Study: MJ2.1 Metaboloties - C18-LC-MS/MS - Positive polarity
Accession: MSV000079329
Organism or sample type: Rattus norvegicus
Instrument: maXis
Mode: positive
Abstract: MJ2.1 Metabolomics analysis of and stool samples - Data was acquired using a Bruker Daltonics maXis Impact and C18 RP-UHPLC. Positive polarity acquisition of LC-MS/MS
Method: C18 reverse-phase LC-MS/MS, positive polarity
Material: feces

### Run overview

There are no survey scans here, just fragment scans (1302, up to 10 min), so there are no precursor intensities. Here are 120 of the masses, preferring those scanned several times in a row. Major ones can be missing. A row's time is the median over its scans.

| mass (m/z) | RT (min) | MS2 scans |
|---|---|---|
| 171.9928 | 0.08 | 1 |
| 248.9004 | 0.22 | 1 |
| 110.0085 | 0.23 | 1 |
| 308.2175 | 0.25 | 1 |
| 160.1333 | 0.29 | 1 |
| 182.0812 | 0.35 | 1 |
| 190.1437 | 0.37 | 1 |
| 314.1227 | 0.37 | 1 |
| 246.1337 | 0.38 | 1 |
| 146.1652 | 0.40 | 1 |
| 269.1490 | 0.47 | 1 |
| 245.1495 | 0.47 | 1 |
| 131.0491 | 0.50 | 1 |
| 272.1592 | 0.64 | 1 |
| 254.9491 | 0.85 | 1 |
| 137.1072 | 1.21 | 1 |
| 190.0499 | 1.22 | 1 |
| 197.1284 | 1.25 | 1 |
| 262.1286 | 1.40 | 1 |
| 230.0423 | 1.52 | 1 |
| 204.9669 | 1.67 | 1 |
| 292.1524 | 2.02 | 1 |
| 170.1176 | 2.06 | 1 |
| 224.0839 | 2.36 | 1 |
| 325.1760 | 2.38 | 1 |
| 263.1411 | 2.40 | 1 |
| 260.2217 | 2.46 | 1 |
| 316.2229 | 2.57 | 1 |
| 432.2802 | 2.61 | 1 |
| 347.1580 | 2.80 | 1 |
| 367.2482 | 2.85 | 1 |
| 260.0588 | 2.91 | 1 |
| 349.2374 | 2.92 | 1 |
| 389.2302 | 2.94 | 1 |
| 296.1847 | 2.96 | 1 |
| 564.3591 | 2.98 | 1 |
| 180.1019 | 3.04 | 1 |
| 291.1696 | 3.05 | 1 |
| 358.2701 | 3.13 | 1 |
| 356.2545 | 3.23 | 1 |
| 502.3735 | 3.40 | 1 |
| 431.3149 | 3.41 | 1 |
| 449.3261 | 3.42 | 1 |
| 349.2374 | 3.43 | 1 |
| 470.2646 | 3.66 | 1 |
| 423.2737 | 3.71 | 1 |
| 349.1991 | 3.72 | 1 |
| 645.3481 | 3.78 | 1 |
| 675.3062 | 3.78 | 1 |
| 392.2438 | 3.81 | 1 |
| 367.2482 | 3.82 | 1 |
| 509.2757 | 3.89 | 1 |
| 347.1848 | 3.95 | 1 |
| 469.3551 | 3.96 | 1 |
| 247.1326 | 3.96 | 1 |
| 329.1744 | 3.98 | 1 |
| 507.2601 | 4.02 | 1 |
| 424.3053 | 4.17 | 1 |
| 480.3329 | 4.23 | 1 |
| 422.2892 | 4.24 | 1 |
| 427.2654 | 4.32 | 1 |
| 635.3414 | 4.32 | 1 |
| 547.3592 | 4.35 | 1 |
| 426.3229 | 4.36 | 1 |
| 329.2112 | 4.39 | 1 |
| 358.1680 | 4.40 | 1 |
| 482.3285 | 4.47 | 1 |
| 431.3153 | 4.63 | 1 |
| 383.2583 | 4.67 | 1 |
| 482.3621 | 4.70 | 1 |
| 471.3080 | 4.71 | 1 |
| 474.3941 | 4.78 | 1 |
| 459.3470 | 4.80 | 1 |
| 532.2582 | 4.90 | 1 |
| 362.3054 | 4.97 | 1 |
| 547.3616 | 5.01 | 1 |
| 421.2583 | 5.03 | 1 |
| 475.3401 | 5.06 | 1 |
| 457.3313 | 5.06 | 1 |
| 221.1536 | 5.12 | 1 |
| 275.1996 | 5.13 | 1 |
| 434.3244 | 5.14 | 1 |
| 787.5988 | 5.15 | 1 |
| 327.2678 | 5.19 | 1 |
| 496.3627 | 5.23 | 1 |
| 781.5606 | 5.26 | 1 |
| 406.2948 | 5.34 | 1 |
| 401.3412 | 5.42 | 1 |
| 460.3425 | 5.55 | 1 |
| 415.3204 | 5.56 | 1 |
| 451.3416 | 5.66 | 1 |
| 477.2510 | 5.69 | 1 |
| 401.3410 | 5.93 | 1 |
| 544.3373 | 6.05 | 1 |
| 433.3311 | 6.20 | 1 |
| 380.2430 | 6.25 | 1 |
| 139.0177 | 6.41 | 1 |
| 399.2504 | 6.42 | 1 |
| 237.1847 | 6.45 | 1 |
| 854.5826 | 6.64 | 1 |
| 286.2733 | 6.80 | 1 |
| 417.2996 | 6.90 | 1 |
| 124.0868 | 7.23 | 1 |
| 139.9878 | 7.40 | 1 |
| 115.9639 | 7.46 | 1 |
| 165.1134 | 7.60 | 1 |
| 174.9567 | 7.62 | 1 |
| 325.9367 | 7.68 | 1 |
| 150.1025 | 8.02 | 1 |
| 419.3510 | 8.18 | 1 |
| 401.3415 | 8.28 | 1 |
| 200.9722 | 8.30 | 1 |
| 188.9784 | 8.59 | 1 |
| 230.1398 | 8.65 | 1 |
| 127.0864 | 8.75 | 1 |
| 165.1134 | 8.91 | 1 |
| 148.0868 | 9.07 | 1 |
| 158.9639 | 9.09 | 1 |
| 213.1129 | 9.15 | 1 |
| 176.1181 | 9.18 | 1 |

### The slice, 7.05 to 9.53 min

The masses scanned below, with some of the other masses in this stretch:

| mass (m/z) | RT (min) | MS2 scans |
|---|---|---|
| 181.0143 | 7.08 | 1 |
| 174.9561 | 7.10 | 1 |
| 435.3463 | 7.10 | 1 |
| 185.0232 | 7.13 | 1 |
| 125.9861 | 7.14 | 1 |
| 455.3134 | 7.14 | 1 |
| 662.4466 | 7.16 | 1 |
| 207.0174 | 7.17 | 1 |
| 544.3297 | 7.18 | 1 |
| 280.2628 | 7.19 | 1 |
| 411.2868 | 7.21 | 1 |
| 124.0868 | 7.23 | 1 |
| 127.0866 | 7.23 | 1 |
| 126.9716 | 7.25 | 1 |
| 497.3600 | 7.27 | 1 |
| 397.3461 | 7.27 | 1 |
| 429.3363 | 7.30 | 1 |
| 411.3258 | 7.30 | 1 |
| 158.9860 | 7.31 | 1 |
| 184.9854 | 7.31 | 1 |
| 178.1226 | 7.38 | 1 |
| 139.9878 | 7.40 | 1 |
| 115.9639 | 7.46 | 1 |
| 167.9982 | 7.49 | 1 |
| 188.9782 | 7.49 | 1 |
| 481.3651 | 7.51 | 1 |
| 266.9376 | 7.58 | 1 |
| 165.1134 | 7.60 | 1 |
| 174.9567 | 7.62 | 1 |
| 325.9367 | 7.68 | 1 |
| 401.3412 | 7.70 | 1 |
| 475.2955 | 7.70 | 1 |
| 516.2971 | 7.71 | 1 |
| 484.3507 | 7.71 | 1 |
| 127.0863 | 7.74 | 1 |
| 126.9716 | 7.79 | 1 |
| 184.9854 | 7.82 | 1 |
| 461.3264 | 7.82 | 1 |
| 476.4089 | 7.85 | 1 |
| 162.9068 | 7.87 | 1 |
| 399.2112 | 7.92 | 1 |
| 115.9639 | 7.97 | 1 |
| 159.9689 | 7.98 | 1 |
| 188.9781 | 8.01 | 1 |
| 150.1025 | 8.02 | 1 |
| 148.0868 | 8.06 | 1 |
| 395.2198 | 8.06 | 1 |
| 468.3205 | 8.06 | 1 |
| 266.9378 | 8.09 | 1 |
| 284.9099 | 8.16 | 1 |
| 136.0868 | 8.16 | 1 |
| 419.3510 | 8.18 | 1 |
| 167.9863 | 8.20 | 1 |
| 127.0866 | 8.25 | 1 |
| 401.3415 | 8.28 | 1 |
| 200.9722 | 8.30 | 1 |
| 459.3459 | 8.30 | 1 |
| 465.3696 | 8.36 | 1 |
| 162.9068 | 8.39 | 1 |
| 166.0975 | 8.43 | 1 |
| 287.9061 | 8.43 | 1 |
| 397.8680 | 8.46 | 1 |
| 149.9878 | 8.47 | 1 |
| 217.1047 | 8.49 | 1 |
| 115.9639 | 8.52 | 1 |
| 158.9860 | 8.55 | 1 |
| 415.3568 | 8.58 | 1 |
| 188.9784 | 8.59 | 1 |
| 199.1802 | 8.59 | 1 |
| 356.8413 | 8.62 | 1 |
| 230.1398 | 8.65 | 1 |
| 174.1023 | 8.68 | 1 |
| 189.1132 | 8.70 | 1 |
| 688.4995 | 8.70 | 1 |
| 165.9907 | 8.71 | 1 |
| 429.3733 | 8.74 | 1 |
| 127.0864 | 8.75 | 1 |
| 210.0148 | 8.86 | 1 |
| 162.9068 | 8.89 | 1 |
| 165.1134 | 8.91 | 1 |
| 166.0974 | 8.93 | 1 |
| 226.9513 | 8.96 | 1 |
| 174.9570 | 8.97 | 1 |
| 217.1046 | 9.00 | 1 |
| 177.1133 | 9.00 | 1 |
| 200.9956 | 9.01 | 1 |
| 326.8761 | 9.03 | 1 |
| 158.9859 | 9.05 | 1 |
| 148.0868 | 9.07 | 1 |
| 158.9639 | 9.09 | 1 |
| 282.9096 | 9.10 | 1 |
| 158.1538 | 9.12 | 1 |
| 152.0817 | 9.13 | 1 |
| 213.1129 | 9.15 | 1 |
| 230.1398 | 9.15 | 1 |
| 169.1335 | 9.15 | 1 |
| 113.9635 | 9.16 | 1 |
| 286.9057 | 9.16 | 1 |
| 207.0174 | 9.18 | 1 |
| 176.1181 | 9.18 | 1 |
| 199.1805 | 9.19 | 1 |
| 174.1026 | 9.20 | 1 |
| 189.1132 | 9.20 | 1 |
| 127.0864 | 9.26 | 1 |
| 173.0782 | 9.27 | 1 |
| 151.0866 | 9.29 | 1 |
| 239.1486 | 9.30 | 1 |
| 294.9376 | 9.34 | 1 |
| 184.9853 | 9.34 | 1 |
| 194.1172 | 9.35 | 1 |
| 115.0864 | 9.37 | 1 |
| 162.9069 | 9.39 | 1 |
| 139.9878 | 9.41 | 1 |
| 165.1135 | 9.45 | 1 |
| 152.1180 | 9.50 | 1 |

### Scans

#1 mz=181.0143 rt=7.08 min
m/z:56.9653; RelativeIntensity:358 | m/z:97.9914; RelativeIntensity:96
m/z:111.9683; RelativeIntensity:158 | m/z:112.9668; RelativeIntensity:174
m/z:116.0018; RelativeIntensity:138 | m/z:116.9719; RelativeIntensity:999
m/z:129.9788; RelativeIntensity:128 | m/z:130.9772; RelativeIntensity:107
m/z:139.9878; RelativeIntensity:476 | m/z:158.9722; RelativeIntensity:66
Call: Likely inorganic or metal-containing ion.

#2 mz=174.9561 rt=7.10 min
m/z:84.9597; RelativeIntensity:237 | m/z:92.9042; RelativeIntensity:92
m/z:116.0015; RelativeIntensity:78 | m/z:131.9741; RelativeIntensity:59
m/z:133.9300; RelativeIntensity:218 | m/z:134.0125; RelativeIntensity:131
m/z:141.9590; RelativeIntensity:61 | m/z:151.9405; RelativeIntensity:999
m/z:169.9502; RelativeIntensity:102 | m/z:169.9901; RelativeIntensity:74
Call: Likely inorganic or metal-containing ion.

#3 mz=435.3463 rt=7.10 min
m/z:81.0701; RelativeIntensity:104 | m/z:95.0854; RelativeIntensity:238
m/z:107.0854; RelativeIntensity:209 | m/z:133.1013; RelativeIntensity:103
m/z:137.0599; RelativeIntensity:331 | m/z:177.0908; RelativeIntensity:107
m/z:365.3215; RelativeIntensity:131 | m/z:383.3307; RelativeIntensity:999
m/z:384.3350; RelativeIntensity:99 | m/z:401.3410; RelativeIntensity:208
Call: Composition C27H47O4+; not identified further.

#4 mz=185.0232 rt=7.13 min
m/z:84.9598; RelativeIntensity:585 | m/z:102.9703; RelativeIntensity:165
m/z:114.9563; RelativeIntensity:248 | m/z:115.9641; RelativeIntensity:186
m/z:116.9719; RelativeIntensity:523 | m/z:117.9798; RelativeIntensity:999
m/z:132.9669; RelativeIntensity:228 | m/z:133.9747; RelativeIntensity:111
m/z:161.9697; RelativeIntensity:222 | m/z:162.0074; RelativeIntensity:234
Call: Likely inorganic or metal-containing ion.

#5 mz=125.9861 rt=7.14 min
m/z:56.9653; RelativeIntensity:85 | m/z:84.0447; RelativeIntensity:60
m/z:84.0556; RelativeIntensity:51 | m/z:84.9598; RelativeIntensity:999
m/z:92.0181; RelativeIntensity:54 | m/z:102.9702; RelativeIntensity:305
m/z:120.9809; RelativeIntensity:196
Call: Likely calcium adduct ion: CaC3H4NO2+.

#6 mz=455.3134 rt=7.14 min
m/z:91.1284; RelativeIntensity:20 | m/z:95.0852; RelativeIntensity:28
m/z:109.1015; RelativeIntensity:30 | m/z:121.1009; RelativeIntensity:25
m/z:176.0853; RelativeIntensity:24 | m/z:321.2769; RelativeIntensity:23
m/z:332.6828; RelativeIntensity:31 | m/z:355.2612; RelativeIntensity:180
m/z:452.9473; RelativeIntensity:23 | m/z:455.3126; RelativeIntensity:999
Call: Ion C27H44NaO4+, likely [M+Na]+ of C27H44O4; structure open. This scan alone may not settle the call.
Assigned peaks: m/z 95.0852 C7H11+; m/z 109.1015 C8H13+; m/z 121.1009 C9H13+; m/z 321.2769 C19H38NaO2+ loss of C8H6O2; m/z 355.2612 C22H36NaO2+ loss of C5H8O2; m/z 455.3126 C27H44NaO4+ precursor

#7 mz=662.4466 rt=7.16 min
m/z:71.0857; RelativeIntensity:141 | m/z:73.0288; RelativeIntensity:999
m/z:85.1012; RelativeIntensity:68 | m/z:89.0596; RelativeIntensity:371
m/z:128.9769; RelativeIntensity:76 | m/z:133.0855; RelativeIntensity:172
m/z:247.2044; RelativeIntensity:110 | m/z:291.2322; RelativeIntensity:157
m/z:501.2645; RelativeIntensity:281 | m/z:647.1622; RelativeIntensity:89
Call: Ion C34H64NO11+, likely [M+NH4]+ of C34H60O11; structure open. Likely class: Benzene and substituted derivatives.
Assigned peaks: m/z 71.0857 C5H11+; m/z 73.0288 C3H5O2+; m/z 85.1012 C6H13+; m/z 89.0596 C4H9O2+; m/z 133.0855 C6H13O3+; m/z 291.2322 C19H31O2+
Ranked candidates for C34H60O11 [M+NH4]+: CCCCCCCCCc1ccc(OCCOCCOCCOCCOCCOCCOCCOCCOCCOC=O)cc1 (in silico), p=14%; CCCCCCCCCc1ccc(OCCOCCOCCOCCOCCOCCOCCOCCOCCC(=O)O)cc1, p=13%; CCCCCCCCCc1ccc(OCCOCCOCCOCCOCCOCCOCCOCCOCC(=O)OC)cc1, p=5%; something else, p=68%

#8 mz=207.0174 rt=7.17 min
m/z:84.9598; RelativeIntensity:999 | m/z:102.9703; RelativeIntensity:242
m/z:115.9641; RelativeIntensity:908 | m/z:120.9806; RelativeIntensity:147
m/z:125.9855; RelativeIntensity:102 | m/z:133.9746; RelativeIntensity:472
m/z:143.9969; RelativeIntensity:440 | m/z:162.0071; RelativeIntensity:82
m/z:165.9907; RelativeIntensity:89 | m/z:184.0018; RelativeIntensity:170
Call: Likely inorganic or metal-containing ion.

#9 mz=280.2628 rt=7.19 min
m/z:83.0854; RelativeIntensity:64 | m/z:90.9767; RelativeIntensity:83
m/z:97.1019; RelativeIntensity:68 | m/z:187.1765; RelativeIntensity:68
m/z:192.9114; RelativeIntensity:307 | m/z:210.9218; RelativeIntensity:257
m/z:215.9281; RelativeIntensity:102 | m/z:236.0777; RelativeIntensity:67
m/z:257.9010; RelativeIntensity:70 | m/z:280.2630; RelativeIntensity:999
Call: Best ion formula, uncertain: C18H34NO+. This scan alone may not settle the call.

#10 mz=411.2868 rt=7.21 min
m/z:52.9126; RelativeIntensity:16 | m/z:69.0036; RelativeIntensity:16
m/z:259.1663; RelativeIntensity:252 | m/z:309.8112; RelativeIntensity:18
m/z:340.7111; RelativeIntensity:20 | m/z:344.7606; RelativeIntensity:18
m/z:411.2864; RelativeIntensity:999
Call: Best ion formula, uncertain: C25H40NaO3+.
Assigned peaks: m/z 259.1663 C15H24NaO2+ loss of C10H16O; m/z 411.2864 C25H40NaO3+ precursor

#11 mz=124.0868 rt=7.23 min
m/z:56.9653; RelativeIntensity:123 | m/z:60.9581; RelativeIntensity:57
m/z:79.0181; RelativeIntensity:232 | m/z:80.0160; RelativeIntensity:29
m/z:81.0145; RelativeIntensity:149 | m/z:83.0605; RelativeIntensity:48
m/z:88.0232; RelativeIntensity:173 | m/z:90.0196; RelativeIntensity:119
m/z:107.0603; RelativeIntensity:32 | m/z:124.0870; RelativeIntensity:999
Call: Best ion formula, uncertain: C6H10N3+.

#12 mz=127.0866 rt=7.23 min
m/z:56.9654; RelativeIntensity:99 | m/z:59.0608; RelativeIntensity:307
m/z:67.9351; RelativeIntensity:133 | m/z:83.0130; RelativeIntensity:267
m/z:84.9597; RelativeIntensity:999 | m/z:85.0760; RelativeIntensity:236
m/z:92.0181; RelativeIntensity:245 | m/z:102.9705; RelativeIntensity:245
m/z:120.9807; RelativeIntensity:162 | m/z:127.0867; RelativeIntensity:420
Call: Ion C6H11N2O+, likely [M+H]+ of C6H10N2O; structure open. Some main peaks are unassigned, so the spectrum may be mixed.

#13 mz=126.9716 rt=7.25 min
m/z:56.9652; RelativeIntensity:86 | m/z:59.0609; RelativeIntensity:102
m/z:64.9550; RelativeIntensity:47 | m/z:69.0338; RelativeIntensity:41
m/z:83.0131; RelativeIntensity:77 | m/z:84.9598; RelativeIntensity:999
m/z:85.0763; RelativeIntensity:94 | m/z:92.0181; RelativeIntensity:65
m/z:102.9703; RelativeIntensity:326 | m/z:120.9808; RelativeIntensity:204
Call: Likely inorganic or metal-containing ion.

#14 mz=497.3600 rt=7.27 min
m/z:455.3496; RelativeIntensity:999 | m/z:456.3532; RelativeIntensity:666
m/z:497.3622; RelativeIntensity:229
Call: Best ion formula, uncertain: C30H50NaO4+. This scan alone may not settle the call.
Assigned peaks: m/z 455.3496 C28H48NaO3+ loss of C2H2O; m/z 497.3622 C30H50NaO4+ precursor

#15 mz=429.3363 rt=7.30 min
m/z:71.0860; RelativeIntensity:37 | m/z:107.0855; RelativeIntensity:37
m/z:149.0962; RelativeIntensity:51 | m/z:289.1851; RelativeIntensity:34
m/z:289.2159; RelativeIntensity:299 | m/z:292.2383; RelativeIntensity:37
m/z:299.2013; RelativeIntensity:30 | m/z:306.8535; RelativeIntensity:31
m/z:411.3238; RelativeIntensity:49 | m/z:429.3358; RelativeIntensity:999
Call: Tentatively Nandrolone decanoate, CCCCCCCCCC(=O)OC1CCC2C3CCC4=CC(=O)CCC4C3CCC12C (C28H44O3, [M+H]+). Likely class: Steroids and steroid derivatives.
Assigned peaks: m/z 71.0860 C5H11+; m/z 107.0855 C8H11+; m/z 149.0962 C10H13O+; m/z 289.2159 C19H29O2+ loss of C9H16O; m/z 299.2013 C20H27O2+ loss of C8H18O; m/z 429.3358 C28H45O3+ precursor
Ranked candidates for C28H44O3 [M+H]+: Nandrolone decanoate, CCCCCCCCCC(=O)OC1CCC2C3CCC4=CC(=O)CCC4C3CCC12C, p=59%; CCCCCCCCC(=O)OC1CCC2C3C(C)CC4=CC(=O)CCC4C3CCC12C, p=5%; something else, p=36%

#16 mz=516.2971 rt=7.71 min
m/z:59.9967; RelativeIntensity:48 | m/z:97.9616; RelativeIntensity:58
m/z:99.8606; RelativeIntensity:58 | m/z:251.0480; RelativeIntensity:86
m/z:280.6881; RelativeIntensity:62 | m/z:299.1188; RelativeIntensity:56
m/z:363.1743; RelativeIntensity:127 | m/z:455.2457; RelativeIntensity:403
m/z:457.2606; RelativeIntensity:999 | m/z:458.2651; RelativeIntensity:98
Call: No confident formula. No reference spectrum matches.

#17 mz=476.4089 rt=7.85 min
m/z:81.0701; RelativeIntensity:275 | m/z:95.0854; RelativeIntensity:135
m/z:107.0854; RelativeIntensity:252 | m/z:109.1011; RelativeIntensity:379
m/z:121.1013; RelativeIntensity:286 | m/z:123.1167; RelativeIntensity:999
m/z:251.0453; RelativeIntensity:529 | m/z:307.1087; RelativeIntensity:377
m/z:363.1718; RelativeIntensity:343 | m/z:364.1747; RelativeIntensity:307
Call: Ion C30H54NO3+, likely [M+NH4]+ of C30H50O3; structure open. Likely class: Prenol lipids.
Assigned peaks: m/z 81.0701 C6H9+; m/z 95.0854 C7H11+; m/z 107.0854 C8H11+; m/z 109.1011 C8H13+; m/z 121.1013 C9H13+; m/z 123.1167 C9H15+

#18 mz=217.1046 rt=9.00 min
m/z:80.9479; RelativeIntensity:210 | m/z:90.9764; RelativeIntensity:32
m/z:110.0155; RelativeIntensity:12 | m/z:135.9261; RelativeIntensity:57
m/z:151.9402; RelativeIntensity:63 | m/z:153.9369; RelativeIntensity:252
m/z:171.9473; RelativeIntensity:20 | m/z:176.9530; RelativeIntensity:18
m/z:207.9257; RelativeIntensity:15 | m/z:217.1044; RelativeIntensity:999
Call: Likely inorganic or metal-containing ion.

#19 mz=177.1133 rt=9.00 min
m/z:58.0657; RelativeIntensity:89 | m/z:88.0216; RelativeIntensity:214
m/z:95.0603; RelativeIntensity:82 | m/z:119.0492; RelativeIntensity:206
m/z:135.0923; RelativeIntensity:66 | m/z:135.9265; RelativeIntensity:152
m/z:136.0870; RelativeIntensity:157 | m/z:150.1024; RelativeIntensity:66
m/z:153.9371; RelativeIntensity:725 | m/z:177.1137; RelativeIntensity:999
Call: Composition C9H13N4+; not identified further. This ion alone may not settle the call.

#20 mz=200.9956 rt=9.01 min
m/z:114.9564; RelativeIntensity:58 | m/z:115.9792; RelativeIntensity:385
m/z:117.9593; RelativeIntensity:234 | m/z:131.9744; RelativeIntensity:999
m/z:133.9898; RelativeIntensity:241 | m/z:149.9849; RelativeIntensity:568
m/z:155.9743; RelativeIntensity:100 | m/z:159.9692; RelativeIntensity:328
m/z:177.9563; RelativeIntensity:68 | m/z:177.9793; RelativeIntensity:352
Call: Likely inorganic or metal-containing ion.

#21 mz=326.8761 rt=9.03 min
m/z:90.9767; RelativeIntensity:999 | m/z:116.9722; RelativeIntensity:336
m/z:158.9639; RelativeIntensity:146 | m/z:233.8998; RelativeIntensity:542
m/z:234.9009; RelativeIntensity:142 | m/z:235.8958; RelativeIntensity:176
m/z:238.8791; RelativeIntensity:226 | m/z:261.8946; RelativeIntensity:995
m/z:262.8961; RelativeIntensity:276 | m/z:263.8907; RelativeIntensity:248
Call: Likely inorganic or metal-containing ion.

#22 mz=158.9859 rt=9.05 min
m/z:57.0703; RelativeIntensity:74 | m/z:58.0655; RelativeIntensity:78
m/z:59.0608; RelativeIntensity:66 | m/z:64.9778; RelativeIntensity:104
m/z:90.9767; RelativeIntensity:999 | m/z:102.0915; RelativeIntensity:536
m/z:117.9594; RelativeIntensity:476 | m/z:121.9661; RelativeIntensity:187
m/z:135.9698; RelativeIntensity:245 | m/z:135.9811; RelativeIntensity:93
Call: Likely inorganic or metal-containing ion.

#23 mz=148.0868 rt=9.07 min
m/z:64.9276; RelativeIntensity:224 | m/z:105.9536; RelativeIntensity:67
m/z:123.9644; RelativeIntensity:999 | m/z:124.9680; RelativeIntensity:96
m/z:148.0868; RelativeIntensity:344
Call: Best ion formula, uncertain: C8H10N3+. The call may need more than this one scan. Some main peaks are unassigned, so the spectrum may be mixed.

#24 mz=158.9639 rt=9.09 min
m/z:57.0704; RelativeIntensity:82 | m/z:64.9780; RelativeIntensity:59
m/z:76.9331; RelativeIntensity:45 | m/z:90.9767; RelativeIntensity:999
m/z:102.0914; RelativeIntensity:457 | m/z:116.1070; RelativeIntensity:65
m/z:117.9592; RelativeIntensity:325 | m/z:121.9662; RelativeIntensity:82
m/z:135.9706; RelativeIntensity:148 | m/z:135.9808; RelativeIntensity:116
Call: Likely salt cluster ion. This scan alone may not settle the call.

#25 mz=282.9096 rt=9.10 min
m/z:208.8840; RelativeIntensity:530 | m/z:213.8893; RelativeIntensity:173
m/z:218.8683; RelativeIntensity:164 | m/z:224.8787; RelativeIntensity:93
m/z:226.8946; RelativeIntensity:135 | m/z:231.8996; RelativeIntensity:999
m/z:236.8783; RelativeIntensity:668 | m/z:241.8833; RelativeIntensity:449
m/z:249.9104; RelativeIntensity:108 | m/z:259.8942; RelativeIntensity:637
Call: Likely inorganic or metal-containing ion.

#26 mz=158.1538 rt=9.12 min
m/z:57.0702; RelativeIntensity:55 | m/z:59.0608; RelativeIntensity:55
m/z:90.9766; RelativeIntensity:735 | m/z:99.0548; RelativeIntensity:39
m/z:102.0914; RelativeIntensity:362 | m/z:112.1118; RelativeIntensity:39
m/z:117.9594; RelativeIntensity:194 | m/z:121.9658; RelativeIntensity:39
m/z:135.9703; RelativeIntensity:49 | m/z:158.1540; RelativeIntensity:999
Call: Ion C9H20NO+, likely [M+H]+ of C9H19NO; structure open.

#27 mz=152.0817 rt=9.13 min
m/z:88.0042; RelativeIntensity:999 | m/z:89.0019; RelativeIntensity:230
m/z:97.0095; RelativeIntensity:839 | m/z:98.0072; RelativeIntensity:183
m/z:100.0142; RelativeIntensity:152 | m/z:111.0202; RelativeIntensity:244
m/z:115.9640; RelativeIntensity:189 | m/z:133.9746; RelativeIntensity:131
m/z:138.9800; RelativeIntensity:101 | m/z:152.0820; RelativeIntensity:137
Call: Best ion formula, uncertain: C7H10N3O+. This scan alone may not settle the call. Some main peaks are unassigned, so the spectrum may be mixed.

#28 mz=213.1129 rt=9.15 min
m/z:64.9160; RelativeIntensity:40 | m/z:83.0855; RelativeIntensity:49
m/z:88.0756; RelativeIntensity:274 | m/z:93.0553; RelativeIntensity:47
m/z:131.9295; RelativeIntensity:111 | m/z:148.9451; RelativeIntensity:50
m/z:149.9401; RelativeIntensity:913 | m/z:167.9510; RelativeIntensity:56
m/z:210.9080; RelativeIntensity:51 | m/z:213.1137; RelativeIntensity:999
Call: Likely inorganic or metal-containing ion. This scan alone may not settle the call.

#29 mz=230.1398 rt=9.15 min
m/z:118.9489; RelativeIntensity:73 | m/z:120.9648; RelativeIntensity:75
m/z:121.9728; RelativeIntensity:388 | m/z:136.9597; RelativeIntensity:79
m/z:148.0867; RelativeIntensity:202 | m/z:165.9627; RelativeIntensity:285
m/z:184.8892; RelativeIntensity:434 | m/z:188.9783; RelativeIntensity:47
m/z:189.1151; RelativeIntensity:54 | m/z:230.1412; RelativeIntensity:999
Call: Best ion formula, uncertain: C12H16N5+. This ion alone may not settle the call.

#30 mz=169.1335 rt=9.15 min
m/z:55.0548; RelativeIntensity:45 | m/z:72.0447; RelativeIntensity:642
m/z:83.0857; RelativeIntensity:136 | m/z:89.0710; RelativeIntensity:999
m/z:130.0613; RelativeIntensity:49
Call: Composition C9H17N2O+; not identified further.
Assigned peaks: m/z 55.0548 C4H7+ loss of C5H10N2O; m/z 72.0447 C3H6NO+ loss of C6H11N; m/z 83.0857 C6H11+ loss of C3H6N2O; m/z 89.0710 C3H9N2O+ loss of C6H8

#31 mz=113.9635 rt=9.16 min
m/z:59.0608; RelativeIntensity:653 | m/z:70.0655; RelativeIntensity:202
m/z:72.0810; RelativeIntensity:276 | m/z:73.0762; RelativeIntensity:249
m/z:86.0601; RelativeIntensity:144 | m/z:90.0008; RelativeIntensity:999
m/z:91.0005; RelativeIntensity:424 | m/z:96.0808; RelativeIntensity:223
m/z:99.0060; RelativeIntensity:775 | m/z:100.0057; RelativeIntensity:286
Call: No confident formula. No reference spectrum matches.

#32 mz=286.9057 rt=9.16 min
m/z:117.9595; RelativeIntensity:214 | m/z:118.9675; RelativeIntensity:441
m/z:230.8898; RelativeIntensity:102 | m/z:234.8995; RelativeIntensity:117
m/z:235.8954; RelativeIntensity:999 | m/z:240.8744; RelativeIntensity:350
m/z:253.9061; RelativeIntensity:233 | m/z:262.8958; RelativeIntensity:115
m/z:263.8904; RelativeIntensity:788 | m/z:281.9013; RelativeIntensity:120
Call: Likely inorganic or metal-containing ion.

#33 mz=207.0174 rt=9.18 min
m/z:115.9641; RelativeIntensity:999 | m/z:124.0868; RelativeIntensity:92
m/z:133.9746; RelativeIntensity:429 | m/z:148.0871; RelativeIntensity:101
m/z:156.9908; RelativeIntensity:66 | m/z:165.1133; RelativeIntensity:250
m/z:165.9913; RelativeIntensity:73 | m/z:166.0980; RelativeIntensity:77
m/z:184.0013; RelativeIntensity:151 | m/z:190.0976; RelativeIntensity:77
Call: No confident formula. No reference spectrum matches.

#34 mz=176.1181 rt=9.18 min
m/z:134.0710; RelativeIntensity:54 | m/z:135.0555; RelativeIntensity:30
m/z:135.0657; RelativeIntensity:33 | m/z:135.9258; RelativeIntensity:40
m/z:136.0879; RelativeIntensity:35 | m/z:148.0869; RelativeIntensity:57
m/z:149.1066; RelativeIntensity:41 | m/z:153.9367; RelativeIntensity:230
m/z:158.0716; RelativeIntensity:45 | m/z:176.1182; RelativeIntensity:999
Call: Best ion formula, uncertain: C10H14N3+.

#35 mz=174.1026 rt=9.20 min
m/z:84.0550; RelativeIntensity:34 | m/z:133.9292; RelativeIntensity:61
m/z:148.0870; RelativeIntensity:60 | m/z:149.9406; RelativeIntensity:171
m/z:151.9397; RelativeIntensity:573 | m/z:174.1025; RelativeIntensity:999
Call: Best ion formula, uncertain: C10H12N3+. This scan alone may not settle the call.

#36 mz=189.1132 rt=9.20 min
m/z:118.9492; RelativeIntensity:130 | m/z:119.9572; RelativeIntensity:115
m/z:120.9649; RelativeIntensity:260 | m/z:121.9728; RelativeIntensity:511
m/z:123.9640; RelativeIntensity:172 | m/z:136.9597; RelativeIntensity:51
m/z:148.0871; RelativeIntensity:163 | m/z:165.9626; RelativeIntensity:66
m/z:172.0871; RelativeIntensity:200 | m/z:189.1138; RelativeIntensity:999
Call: Likely inorganic or metal-containing ion.

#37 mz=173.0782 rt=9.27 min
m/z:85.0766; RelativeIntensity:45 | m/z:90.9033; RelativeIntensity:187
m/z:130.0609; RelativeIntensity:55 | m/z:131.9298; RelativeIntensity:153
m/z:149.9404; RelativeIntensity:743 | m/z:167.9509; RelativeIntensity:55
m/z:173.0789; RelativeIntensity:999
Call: Best ion formula, uncertain: C6H14NaO4+.

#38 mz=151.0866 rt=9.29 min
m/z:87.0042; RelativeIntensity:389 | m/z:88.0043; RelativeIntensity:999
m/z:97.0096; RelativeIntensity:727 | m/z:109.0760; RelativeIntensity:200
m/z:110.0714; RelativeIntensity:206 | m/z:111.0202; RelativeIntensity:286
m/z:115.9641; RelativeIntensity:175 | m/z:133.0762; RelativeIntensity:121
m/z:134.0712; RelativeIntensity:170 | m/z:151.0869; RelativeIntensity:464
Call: Best ion formula, uncertain: C8H11N2O+.

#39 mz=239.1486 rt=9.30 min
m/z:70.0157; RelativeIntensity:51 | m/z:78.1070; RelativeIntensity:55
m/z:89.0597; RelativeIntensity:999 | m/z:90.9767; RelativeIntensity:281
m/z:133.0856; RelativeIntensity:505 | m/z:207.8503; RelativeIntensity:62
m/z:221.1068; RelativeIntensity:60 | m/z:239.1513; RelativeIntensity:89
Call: [M+H]+ of C10H22O6, probably pentaethylene glycol, OCCOCCOCCOCCOCCO. Likely class: Organooxygen compounds.
Assigned peaks: m/z 89.0597 C4H9O2+ (*CCOCCO); m/z 133.0856 C6H13O3+ (*CCOCCOCCO); m/z 239.1513 C10H23O6+ precursor
Ranked candidates for C10H22O6 [M+H]+: pentaethylene glycol, OCCOCCOCCOCCOCCO, p=88%; something else, p=12%

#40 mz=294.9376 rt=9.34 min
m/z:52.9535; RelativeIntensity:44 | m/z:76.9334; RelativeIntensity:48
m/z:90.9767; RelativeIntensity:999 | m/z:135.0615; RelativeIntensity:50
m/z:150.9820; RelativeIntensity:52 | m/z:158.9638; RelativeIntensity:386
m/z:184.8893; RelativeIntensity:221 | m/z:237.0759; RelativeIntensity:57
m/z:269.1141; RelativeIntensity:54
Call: Likely salt cluster ion.

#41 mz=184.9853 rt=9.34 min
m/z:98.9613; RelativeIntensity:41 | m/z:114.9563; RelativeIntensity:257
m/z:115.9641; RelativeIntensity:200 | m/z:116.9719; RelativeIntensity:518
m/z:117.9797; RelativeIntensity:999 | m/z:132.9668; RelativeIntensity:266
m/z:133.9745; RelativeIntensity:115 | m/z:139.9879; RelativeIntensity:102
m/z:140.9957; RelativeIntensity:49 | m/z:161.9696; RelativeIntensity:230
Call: Likely inorganic or metal-containing ion.

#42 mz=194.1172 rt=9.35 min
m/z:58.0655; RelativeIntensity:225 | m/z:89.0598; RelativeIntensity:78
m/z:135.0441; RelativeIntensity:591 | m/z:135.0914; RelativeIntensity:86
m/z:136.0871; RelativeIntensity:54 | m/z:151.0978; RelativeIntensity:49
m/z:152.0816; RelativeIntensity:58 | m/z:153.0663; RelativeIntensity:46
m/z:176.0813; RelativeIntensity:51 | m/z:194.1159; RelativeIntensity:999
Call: Precursor loses C3H9N to 135.0441. By mass alone: 152.0816 C7H10N3O+, 151.0978 C7H11N4+, 136.0871 C7H10N3+, 135.0914 C8H11N2+, 89.0598 C4H9O2+, 58.0655 C3H8N+. Formula candidates: C11H16NO2+, score 0.09. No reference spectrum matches.

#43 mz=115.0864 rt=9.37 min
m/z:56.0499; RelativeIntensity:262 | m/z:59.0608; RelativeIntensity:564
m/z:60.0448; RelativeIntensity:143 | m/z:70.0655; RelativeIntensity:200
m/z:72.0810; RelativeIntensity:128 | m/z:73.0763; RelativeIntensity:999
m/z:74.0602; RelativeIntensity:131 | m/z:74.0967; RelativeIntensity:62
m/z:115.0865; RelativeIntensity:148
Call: Ion C5H11N2O+, likely [M+H]+ of C5H10N2O; structure open.
Assigned peaks: m/z 56.0499 C3H6N+ loss of C2H5NO; m/z 59.0608 C2H7N2+ loss of C3H4O; m/z 60.0448 C2H6NO+ loss of C3H5N; m/z 70.0655 C4H8N+ loss of CH3NO; m/z 72.0810 C4H10N+ loss of HNCO; m/z 73.0763 C3H9N2+ loss of C2H2O; m/z 74.0602 C3H8NO+ loss of C2H3N; m/z 115.0865 C5H11N2O+ precursor
Ranked candidates for C5H10N2O [M+H]+: N-(1-aminopropylidene)acetamide, CCC(N)=NC(C)=O, p=8%; N-ethanimidoyl-N-methylacetamide, CC(=N)N(C)C(C)=O, p=5%; something else, p=87%

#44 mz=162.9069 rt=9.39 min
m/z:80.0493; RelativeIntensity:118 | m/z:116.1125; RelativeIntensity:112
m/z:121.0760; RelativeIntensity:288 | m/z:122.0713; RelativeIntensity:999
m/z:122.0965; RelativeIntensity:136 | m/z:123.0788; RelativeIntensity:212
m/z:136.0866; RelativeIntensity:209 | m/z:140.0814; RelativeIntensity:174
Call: No confident formula. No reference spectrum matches.

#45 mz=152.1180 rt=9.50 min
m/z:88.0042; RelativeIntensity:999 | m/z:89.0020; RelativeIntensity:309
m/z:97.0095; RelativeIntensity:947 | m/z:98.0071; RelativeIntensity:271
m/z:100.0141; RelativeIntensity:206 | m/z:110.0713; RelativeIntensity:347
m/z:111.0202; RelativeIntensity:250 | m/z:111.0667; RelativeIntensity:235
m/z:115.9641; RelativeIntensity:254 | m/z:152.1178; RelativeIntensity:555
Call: Best ion formula, uncertain: C8H14N3+. The call may need more than this one scan. Some main peaks are unassigned, so the spectrum may be mixed.

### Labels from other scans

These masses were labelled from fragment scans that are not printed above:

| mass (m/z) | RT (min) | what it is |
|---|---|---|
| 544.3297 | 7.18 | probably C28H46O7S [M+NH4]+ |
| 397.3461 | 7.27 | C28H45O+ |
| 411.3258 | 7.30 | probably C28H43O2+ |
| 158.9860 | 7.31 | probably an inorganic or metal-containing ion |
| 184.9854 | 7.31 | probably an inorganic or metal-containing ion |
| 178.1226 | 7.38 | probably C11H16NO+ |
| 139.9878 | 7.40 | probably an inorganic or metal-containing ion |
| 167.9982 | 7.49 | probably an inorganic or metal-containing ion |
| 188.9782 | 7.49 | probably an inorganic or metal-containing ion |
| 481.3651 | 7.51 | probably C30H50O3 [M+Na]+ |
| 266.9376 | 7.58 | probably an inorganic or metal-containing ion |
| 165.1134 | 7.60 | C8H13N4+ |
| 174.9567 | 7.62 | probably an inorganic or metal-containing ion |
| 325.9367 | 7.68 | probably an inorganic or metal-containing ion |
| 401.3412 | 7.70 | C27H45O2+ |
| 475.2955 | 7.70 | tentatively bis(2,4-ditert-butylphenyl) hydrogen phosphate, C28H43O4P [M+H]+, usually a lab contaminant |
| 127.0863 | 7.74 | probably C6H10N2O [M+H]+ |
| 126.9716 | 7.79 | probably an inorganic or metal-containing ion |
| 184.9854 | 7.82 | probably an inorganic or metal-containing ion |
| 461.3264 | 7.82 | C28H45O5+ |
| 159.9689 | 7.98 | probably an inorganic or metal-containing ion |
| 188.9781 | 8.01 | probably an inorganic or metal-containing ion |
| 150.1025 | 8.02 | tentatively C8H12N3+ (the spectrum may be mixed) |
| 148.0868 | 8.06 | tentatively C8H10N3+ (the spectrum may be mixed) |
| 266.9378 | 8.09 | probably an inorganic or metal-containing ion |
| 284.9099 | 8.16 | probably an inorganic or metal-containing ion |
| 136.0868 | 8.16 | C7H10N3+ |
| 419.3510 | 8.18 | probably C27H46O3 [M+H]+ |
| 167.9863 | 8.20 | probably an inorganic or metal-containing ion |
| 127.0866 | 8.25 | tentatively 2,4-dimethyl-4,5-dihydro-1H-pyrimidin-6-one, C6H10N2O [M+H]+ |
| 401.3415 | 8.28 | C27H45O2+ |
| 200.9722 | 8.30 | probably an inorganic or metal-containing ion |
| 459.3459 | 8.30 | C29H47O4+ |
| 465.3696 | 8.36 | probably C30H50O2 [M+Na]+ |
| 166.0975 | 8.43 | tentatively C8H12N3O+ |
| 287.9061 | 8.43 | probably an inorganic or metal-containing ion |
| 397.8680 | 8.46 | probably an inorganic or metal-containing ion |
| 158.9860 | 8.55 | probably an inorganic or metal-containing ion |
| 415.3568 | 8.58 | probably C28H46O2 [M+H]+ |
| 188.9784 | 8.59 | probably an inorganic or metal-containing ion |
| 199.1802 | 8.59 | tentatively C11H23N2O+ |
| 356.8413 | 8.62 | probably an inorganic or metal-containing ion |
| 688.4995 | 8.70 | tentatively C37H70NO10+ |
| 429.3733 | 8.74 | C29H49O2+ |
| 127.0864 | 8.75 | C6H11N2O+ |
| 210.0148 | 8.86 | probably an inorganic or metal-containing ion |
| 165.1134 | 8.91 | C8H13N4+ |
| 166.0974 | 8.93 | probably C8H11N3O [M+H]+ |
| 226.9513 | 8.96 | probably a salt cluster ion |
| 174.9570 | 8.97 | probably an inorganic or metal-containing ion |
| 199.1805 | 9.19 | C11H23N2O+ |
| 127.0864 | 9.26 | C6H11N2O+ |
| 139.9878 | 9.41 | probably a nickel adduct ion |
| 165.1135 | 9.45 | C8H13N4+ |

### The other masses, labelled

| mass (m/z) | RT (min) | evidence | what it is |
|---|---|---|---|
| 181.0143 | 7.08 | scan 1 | probably an inorganic or metal-containing ion |
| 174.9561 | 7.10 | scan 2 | probably an inorganic or metal-containing ion |
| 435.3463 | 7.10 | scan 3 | probably C27H47O4+ |
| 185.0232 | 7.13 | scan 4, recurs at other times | probably an inorganic or metal-containing ion (perhaps background, or a peak's tail) |
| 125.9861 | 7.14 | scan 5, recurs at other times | probably a calcium adduct ion (perhaps background, or a peak's tail) |
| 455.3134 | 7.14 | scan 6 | probably C27H44O4 [M+Na]+ |
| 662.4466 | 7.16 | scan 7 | probably C34H60O11 [M+NH4]+ |
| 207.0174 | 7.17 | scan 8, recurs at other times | probably an inorganic or metal-containing ion (perhaps background, or a peak's tail) |
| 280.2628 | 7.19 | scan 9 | tentatively C18H34NO+ |
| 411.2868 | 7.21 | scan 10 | tentatively C25H40NaO3+ |
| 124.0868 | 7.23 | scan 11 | tentatively C6H10N3+ |
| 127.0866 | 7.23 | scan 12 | probably C6H10N2O [M+H]+ (the spectrum may be mixed) |
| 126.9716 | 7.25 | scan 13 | probably an inorganic or metal-containing ion |
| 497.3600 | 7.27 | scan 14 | tentatively C30H50NaO4+ |
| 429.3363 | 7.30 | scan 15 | tentatively Nandrolone decanoate, C28H44O3 [M+H]+ |
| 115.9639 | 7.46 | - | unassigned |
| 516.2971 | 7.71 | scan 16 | unassigned |
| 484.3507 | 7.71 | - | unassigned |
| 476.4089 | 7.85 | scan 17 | probably C30H50O3 [M+NH4]+ |
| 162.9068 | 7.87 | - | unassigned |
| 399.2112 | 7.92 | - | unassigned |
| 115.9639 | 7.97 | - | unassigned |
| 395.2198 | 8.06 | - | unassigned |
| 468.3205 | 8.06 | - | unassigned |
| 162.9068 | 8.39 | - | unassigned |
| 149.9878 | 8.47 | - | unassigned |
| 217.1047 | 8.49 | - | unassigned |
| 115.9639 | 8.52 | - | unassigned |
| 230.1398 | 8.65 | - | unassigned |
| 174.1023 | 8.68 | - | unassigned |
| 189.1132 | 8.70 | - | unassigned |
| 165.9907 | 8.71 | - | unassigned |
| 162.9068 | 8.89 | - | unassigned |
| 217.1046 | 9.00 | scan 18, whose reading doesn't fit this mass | unassigned |
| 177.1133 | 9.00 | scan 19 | probably C9H13N4+ |
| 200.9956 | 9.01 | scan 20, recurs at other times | probably an inorganic or metal-containing ion (perhaps background, or a peak's tail) |
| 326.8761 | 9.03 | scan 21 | probably an inorganic or metal-containing ion |
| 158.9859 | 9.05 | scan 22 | probably an inorganic or metal-containing ion |
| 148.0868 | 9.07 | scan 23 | tentatively C8H10N3+ (the spectrum may be mixed) |
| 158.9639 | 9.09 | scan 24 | probably a salt cluster ion |
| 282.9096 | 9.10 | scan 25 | probably an inorganic or metal-containing ion |
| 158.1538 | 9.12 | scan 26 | probably C9H19NO [M+H]+ |
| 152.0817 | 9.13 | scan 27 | tentatively C7H10N3O+ (the spectrum may be mixed) |
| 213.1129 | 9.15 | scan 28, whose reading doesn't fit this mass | unassigned |
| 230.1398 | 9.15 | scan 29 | tentatively C12H16N5+ |
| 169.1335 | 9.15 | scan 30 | C9H17N2O+ |
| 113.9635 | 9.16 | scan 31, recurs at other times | unassigned (perhaps background, or a peak's tail) |
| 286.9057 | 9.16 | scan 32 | probably an inorganic or metal-containing ion |
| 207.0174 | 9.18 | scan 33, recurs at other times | unassigned (perhaps background, or a peak's tail) |
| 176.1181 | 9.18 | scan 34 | tentatively C10H14N3+ |
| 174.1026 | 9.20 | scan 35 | tentatively C10H12N3+ |
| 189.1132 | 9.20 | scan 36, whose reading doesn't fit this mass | unassigned |
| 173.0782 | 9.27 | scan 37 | tentatively C6H14NaO4+ |
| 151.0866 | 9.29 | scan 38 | tentatively C8H11N2O+ |
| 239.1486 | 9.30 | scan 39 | likely pentaethylene glycol, C10H22O6 [M+H]+, usually a lab contaminant |
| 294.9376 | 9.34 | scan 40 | probably a salt cluster ion |
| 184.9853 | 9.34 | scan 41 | probably an inorganic or metal-containing ion |
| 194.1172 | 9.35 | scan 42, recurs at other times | unassigned (perhaps background, or a peak's tail) |
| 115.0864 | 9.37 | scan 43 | probably C5H10N2O [M+H]+ |
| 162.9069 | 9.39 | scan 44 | unassigned |
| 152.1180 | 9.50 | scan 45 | tentatively C8H14N3+ (the spectrum may be mixed) |